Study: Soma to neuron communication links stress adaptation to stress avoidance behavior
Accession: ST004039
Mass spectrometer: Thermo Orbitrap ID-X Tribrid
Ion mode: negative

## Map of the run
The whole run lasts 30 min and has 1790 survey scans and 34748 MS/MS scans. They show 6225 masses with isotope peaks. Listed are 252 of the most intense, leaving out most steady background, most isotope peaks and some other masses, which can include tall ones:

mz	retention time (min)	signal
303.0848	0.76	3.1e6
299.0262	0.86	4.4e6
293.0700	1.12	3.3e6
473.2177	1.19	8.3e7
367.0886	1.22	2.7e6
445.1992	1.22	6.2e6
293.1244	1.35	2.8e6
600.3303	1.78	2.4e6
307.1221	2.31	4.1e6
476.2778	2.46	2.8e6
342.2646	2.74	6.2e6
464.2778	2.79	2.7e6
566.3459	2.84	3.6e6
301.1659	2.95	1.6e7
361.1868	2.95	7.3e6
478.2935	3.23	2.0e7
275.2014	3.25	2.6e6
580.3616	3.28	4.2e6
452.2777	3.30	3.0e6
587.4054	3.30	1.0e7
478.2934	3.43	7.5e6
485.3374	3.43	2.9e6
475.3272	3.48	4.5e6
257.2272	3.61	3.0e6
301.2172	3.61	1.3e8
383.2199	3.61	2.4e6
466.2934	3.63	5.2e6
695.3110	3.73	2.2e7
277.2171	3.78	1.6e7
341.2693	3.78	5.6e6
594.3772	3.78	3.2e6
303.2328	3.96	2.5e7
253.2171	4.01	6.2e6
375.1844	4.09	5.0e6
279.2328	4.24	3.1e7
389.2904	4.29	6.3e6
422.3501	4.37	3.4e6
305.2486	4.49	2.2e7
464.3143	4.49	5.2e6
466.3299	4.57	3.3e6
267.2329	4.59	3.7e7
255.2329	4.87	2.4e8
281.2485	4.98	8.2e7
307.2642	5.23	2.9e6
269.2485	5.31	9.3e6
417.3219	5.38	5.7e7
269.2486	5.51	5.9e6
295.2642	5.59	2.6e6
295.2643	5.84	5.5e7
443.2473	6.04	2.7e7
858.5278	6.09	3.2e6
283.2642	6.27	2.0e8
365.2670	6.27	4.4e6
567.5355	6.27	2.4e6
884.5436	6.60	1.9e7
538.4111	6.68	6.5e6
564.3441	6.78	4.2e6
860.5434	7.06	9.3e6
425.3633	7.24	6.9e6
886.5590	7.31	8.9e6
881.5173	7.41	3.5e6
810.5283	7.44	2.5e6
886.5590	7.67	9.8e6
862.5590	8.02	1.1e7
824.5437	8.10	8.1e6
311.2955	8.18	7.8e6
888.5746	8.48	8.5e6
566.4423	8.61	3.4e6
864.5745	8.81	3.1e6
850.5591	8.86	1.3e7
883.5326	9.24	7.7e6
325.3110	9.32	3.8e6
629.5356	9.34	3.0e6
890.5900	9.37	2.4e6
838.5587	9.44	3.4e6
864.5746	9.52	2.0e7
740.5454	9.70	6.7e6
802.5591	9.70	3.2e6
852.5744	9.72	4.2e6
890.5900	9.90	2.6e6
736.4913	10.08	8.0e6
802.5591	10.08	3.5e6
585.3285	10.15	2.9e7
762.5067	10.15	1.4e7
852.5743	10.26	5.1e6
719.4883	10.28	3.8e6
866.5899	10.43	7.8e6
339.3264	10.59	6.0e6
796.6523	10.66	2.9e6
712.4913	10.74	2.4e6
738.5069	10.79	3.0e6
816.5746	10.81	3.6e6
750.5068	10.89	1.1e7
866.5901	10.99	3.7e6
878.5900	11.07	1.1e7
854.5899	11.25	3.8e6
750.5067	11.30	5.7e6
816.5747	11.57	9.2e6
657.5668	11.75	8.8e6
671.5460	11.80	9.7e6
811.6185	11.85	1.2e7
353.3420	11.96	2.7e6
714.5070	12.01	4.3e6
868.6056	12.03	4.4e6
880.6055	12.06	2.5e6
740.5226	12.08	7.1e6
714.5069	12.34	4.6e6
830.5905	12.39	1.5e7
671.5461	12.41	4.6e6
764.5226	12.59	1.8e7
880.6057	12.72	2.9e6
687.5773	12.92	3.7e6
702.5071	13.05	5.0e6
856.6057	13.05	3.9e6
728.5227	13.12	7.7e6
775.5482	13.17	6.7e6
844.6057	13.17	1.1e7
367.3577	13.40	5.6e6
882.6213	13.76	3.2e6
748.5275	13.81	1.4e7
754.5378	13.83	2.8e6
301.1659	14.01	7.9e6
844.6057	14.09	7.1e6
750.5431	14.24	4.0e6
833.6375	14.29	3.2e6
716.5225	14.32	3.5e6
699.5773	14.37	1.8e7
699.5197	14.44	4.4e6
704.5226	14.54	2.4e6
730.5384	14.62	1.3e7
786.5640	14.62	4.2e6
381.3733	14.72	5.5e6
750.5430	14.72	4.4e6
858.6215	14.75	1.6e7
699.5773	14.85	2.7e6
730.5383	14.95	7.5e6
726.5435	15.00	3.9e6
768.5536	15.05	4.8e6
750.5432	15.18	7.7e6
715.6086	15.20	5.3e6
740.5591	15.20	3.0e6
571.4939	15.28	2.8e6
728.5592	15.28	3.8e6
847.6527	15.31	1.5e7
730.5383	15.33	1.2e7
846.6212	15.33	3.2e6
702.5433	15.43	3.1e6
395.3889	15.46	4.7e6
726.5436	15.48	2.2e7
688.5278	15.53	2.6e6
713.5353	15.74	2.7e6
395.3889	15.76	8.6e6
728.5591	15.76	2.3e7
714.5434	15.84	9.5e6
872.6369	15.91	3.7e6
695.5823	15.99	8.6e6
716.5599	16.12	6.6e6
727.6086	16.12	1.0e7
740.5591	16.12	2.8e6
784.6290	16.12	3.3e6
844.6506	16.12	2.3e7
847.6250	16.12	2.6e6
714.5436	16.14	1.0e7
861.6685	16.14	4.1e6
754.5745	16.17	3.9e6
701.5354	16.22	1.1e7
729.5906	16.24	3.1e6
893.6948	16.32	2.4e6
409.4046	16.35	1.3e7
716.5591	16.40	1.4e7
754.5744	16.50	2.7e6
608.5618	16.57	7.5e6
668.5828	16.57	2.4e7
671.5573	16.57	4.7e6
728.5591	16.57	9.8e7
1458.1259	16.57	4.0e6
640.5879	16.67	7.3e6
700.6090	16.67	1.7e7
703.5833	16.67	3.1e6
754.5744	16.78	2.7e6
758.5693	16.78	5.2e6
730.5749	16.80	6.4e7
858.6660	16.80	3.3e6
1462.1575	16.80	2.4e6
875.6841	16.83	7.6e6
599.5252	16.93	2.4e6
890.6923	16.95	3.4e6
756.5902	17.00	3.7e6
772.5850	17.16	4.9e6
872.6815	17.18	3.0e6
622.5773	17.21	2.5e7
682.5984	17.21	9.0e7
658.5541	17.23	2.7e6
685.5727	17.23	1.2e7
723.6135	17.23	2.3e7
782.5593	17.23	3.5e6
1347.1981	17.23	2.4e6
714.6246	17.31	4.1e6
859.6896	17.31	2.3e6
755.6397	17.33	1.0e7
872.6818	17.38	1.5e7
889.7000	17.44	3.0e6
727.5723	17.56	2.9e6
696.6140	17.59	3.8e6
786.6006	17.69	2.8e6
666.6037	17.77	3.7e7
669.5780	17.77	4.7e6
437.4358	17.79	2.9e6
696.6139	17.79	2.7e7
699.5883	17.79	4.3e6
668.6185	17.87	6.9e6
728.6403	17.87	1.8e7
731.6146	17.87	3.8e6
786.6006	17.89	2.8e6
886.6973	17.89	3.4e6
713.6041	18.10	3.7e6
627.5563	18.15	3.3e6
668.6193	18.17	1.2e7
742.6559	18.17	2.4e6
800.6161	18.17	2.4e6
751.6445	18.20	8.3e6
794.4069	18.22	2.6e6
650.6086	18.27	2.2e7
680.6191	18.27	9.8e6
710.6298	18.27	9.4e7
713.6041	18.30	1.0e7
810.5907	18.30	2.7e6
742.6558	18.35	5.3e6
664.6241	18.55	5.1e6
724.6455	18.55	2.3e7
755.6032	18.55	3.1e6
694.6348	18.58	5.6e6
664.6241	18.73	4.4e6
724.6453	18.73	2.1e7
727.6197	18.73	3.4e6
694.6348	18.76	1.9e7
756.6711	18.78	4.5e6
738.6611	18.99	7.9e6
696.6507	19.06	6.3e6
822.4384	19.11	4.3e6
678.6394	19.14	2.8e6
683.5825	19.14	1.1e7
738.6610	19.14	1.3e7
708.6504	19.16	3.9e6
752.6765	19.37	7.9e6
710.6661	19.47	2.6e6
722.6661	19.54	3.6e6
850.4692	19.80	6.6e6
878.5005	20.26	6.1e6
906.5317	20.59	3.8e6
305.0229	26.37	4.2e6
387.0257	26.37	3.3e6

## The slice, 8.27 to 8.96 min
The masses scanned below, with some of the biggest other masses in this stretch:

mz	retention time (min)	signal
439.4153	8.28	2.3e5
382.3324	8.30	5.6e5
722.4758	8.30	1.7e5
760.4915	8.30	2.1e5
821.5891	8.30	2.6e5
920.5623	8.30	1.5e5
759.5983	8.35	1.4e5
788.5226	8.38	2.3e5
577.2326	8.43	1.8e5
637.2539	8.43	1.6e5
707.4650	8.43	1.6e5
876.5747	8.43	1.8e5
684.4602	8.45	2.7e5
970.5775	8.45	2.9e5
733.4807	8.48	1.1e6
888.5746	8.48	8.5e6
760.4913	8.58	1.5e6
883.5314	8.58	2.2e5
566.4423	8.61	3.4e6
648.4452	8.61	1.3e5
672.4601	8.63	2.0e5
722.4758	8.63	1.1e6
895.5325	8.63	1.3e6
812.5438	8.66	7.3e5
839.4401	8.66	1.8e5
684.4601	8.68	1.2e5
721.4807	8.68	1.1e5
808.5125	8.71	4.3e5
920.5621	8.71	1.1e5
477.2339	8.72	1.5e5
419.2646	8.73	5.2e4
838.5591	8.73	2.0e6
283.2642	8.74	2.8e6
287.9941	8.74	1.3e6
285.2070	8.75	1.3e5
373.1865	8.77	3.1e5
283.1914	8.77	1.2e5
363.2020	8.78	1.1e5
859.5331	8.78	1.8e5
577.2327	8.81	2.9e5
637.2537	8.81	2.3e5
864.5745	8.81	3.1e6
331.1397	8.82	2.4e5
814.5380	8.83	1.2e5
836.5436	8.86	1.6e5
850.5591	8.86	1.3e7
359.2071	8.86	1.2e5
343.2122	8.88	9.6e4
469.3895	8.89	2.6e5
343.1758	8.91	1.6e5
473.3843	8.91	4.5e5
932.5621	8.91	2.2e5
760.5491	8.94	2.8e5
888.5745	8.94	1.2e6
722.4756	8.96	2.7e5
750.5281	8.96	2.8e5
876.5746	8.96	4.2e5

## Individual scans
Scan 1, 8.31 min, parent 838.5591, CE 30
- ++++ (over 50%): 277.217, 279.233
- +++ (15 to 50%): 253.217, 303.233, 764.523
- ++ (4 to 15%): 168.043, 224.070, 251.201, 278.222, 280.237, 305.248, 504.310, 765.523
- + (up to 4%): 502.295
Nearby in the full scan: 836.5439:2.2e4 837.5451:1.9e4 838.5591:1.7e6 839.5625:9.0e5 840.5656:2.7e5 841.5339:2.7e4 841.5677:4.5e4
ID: Lipid: PC 18:2_18:3 (C44H78NO8P, [M+CH3COO]-).
Annotated peaks:
- 168.043 = C4H11NO4P-
- 224.070 = C7H15NO5P-
- 251.201 = C16H27O2-
- 253.217 = C16H29O2-
- 277.217 = C18H29O2-
- 279.233 = C18H31O2-
- 303.233 = C20H31O2-
- 305.248 = C20H33O2-
- 504.310 = C25H47NO7P-
- 764.523 = C43H75NO8P- (C3H6O2 lost)

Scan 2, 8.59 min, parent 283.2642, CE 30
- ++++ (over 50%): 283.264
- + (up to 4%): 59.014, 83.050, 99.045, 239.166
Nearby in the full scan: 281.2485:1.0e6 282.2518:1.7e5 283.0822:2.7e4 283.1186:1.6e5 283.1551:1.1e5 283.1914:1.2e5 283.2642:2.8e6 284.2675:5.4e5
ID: Best ion formula, uncertain: C18H35O2-. May be an in-source fragment.
Annotated peaks:
- 59.014 = C2H3O2-
- 83.050 = C5H7O-
- 99.045 = C5H7O2-
- 283.264 = C18H35O2- precursor

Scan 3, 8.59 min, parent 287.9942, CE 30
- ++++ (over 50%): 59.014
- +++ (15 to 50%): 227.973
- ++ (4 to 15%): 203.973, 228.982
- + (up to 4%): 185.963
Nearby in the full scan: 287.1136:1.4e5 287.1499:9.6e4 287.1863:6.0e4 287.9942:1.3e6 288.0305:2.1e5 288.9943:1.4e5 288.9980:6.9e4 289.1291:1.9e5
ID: Losses from the precursor: C2H4O2 to 227.973. Candidate ion formulas, none certain: C8H8N3O5P2-, score 0.65; C6H11NO8PS-, score 0.17. If right, neutral C8H9N3O5P2, [M-H]-. If C8H8N3O5P2-: fragments: 227.973 C6H4N3O3P2-, 203.973 C4H4N3O3P2-, 59.014 C2H3O2-. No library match.

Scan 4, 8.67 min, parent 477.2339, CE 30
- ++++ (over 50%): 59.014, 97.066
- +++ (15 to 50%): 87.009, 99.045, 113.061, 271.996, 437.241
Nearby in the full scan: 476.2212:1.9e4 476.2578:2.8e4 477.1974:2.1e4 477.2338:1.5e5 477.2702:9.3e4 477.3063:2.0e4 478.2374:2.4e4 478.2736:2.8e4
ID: Best ion formula, uncertain: C22H37O11-.
Annotated peaks:
- 59.014 = C2H3O2-
- 87.009 = C3H3O3-
- 97.066 = C6H9O-
- 99.045 = C5H7O2-
- 113.061 = C6H9O2-

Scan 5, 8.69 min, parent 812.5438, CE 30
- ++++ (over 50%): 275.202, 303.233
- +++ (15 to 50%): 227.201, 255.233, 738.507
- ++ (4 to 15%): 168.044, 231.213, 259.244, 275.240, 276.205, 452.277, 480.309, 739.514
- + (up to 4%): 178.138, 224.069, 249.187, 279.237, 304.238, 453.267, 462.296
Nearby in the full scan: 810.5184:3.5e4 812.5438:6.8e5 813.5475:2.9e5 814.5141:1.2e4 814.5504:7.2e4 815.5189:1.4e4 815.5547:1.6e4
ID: Lipid: PC 34:4 (C42H76NO8P, [M+CH3COO]-).
Annotated peaks:
- 168.044 = C4H11NO4P-
- 227.201 = C14H27O2-
- 255.233 = C16H31O2-
- 259.244 = C19H31-
- 275.202 = C18H27O2-
- 303.233 = C20H31O2-
- 480.309 = C23H47NO7P-
- 738.507 = C41H73NO8P- (C3H6O2 lost)

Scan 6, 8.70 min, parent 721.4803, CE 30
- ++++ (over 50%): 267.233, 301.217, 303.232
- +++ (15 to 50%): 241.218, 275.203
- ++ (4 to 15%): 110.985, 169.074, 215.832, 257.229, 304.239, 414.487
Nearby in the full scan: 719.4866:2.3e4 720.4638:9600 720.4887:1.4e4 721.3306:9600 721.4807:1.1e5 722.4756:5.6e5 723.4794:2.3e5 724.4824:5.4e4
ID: C41H70O8P-; most likely C41H71O8P as [M-H]-. No structure assigned. Class: Glycerophospholipids.
Structure candidates for C41H71O8P [M-H]-, most likely first:
- 46% CCC=CCC=CCC=CCC=CCCCCCCC(=O)OC(COC(=O)CCCCCCCC=CCCCCCCC)COP(=O)(O)OC
- 3% CCC=CCC=CCC=CCC=CCCCCC(=O)OC(COC(=O)CCCCCCCC=CCCCCCCCC)COP(=O)(O)OCC
- 51% none of these
Annotated peaks:
- 110.985 = CH4O4P-
- 241.218 = C15H29O2-
- 267.233 = C17H31O2-
- 301.217 = C20H29O2-
- 303.232 = C20H31O2-

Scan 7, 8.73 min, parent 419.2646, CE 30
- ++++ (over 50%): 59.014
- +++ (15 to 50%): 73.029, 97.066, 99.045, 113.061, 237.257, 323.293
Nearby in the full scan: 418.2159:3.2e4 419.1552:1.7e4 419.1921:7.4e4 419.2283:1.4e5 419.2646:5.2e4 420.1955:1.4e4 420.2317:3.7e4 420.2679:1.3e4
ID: Candidate ion formulas, none certain: C21H39O8-, score 0.92. If C21H39O8-: assigned product ions: 113.061 C6H9O2-, 99.045 C5H7O2-, 97.066 C6H9O-, 73.029 C3H5O2-, 59.014 C2H3O2-. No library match. The spectrum may be mixed.

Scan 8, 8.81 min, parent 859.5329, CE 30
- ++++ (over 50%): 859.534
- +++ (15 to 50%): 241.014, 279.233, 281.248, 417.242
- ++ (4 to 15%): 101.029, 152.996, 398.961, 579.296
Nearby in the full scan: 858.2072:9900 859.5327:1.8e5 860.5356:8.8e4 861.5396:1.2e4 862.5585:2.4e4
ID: Ion formula C45H80O13P-; adduct and structure open.
Annotated peaks:
- 152.996 = C3H6O5P-
- 279.233 = C18H31O2-
- 281.248 = C18H33O2-
- 859.534 = C45H80O13P- precursor

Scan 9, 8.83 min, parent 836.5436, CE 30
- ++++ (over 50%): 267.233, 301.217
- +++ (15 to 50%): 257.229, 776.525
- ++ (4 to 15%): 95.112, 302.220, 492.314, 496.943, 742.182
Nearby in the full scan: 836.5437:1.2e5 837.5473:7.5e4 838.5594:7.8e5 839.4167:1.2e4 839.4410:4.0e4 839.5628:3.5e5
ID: Lipid: PC 17:1_20:5 (C45H78NO8P, [M+HCOO]-).
Annotated peaks:
- 267.233 = C17H31O2-
- 301.217 = C20H29O2-
- 776.525 = C44H75NO8P- (C2H4O2 lost)

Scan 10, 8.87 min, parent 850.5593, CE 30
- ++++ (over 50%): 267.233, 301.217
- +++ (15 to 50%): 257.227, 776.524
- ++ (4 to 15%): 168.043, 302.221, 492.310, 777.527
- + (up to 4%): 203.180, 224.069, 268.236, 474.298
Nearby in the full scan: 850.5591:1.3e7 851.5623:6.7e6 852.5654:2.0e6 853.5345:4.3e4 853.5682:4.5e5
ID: phosphatidylcholine; PC 17:1_20:5; C45H78NO8P; [M+CH3COO]-.
Annotated peaks:
- 168.043 = C4H11NO4P-
- 257.227 = C19H29-
- 267.233 = C17H31O2-
- 301.217 = C20H29O2-
- 492.310 = C24H47NO7P-
- 776.524 = C44H75NO8P- (C3H6O2 lost)

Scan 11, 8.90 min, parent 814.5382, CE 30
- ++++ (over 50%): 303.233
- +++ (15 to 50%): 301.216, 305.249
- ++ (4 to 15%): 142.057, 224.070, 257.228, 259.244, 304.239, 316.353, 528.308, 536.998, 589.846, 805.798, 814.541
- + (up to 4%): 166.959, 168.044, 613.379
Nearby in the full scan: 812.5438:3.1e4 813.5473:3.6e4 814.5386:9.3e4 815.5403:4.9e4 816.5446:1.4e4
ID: C47H77NO8P-; most likely C47H78NO8P as [M-H]-. No structure assigned. Class: Glycerophospholipids.
Structure candidates for C47H78NO8P [M-H]-, most likely first:
- 44% CCC=CCC=CCC=CCC=CCC=CCCCC(=O)OC(COC(=O)CCCCCCC=CCC=CCC=CCCCCC)COP(=O)(O)OCCN(C)C
- 56% none of these
Annotated peaks:
- 224.070 = C7H15NO5P-
- 259.244 = C19H31-
- 303.233 = C20H31O2-
- 305.249 = C20H33O2-
- 528.308 = C27H47NO7P-
- 814.541 = C47H77NO8P- precursor

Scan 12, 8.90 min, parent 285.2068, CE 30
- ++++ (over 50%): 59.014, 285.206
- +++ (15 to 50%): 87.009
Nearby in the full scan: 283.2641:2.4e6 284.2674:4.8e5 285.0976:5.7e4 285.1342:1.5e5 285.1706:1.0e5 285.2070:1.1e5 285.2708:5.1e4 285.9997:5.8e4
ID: Ion formula C16H29O4-; adduct and structure open.
Annotated peaks:
- 59.014 = C2H3O2-
- 87.009 = C3H3O3-
- 285.206 = C16H29O4- precursor

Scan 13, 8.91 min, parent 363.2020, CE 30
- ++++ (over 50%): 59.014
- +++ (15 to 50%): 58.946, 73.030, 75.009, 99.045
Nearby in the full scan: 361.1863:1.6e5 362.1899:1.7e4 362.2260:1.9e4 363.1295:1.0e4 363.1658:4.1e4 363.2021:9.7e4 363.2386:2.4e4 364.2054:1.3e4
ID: Ion formula C17H31O8-; adduct and structure open.
Annotated peaks:
- 59.014 = C2H3O2-
- 73.030 = C3H5O2-
- 75.009 = C2H3O3-
- 99.045 = C5H7O2-

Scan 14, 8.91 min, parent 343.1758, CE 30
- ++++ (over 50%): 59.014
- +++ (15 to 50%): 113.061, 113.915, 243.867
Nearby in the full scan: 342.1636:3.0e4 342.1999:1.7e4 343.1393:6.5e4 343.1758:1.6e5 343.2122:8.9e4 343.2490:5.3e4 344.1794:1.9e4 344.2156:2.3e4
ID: Ion formula C17H27O7-; adduct and structure open.
Annotated peaks:
- 59.014 = C2H3O2-
- 113.061 = C6H9O2-

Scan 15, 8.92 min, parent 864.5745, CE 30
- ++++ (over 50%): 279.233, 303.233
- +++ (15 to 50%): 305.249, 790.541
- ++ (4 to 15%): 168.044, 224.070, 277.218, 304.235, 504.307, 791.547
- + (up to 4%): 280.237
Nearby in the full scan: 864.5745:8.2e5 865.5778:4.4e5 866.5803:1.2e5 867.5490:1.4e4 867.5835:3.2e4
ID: Level 3: PC 18:2_20:4 | C46H80NO8P | [M+CH3COO]-.
Annotated peaks:
- 168.044 = C4H11NO4P-
- 224.070 = C7H15NO5P-
- 277.218 = C18H29O2-
- 279.233 = C18H31O2-
- 303.233 = C20H31O2-
- 305.249 = C20H33O2-

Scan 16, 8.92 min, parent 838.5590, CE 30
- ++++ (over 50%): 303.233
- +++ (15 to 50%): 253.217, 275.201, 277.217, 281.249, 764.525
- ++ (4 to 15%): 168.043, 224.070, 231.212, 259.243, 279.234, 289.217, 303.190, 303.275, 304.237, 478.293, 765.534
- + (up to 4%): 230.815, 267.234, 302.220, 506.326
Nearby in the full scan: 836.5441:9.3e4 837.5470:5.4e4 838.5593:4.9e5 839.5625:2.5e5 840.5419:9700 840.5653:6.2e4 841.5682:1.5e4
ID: Lipid: PC 36:5 (C44H78NO8P, [M+CH3COO]-).
Annotated peaks:
- 168.043 = C4H11NO4P-
- 224.070 = C7H15NO5P-
- 231.212 = C17H27-
- 253.217 = C16H29O2-
- 259.243 = C19H31-
- 275.201 = C18H27O2-
- 277.217 = C18H29O2-
- 281.249 = C18H33O2-
- 289.217 = C19H29O2-
- 303.233 = C20H31O2-
- 478.293 = C23H45NO7P-
- 764.525 = C43H75NO8P- (C3H6O2 lost)

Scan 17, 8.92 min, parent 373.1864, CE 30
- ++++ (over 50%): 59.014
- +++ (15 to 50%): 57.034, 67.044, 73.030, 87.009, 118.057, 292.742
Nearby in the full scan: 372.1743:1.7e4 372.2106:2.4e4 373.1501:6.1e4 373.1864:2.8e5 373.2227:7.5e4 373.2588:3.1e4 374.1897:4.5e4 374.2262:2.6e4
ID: Ion formula C18H29O8-; adduct and structure open.
Annotated peaks:
- 57.034 = C3H5O-
- 59.014 = C2H3O2-
- 73.030 = C3H5O2-
- 87.009 = C3H3O3-

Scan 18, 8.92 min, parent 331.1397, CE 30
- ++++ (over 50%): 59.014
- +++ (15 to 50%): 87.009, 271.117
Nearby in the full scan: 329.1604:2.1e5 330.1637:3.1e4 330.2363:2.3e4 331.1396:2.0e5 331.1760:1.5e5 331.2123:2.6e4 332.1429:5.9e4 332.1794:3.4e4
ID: Ion formula C15H23O8-; adduct and structure open.
Annotated peaks:
- 59.014 = C2H3O2-
- 87.009 = C3H3O3-

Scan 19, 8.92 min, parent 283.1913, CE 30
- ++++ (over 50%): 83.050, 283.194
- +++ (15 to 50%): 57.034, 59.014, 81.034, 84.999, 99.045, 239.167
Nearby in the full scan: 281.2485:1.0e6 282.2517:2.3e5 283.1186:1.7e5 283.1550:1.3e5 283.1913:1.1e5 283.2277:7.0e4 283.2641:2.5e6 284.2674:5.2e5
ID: Ion formula C16H27O4-; adduct and structure open.
Annotated peaks:
- 57.034 = C3H5O-
- 59.014 = C2H3O2-
- 81.034 = C5H5O-
- 83.050 = C5H7O-
- 99.045 = C5H7O2-
- 283.194 = C16H27O4- precursor

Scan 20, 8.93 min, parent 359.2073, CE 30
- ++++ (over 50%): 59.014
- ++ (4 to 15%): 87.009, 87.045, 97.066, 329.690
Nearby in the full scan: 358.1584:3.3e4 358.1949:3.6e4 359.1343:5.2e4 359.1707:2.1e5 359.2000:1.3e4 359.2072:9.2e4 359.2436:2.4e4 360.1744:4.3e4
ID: Ion formula C18H31O7-; adduct and structure open.
Annotated peaks:
- 59.014 = C2H3O2-
- 87.009 = C3H3O3-
- 87.045 = C4H7O2-
- 97.066 = C6H9O-

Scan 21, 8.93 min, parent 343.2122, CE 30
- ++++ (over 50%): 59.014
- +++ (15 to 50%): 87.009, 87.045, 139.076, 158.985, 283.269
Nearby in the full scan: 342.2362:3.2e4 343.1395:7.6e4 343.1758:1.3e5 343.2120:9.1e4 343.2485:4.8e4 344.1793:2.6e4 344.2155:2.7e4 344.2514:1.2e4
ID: Ion formula C18H31O6-; adduct and structure open.
Annotated peaks:
- 59.014 = C2H3O2-
- 87.009 = C3H3O3-
- 87.045 = C4H7O2-
- 139.076 = C8H11O2-

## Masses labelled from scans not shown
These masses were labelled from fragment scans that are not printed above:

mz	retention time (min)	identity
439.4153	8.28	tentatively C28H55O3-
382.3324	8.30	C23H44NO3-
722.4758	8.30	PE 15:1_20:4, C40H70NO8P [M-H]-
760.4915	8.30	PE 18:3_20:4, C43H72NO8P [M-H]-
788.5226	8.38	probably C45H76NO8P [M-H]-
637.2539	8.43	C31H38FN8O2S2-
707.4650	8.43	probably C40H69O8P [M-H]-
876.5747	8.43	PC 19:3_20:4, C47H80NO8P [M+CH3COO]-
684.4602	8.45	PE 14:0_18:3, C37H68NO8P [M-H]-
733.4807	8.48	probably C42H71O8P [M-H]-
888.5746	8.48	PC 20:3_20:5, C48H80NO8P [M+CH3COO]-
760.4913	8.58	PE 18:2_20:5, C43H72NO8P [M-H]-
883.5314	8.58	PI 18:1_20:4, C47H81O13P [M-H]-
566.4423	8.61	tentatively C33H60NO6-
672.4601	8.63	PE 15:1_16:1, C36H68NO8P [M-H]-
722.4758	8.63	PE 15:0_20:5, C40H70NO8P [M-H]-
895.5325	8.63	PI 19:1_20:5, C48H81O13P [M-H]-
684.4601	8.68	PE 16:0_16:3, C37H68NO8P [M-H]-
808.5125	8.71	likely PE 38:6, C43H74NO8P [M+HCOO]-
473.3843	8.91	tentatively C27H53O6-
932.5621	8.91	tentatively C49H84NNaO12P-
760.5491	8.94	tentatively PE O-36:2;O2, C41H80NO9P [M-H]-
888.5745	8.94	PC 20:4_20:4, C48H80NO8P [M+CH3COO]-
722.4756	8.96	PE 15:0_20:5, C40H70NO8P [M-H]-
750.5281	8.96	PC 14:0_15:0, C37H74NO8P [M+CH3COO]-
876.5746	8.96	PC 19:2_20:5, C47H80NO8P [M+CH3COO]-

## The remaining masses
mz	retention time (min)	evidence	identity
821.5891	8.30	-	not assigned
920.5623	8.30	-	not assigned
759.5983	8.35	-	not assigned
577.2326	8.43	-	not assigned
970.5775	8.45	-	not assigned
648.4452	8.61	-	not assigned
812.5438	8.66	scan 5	PC 34:4, C42H76NO8P [M+CH3COO]-
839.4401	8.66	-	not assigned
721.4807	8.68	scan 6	probably C41H71O8P [M-H]-
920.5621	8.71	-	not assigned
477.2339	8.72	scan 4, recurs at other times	tentatively C22H37O11- (perhaps background, or a peak's tail)
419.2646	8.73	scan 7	not assigned
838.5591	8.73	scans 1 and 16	PC 18:2_18:3, C44H78NO8P [M+CH3COO]-
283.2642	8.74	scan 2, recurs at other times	tentatively C18H35O2- (perhaps background, or a peak's tail)
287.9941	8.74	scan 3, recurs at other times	not assigned (perhaps background, or a peak's tail)
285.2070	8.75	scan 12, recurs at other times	C16H29O4- (perhaps background, or a peak's tail)
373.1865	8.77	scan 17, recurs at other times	C18H29O8- (perhaps background, or a peak's tail)
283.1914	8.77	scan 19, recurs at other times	C16H27O4- (perhaps background, or a peak's tail)
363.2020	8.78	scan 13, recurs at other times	C17H31O8- (perhaps background, or a peak's tail)
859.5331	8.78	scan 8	C45H80O13P-
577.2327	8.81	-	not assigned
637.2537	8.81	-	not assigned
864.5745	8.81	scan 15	PC 18:2_20:4, C46H80NO8P [M+CH3COO]-
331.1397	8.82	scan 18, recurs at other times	C15H23O8- (perhaps background, or a peak's tail)
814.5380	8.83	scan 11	probably C47H78NO8P [M-H]-
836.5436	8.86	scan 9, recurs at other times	PC 17:1_20:5, C45H78NO8P [M+HCOO]- (perhaps background, or a peak's tail)
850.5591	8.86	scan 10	PC 17:1_20:5, C45H78NO8P [M+CH3COO]-
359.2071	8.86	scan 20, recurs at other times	C18H31O7- (perhaps background, or a peak's tail)
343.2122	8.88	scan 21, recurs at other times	C18H31O6- (perhaps background, or a peak's tail)
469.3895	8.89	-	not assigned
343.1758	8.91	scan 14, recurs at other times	C17H27O7- (perhaps background, or a peak's tail)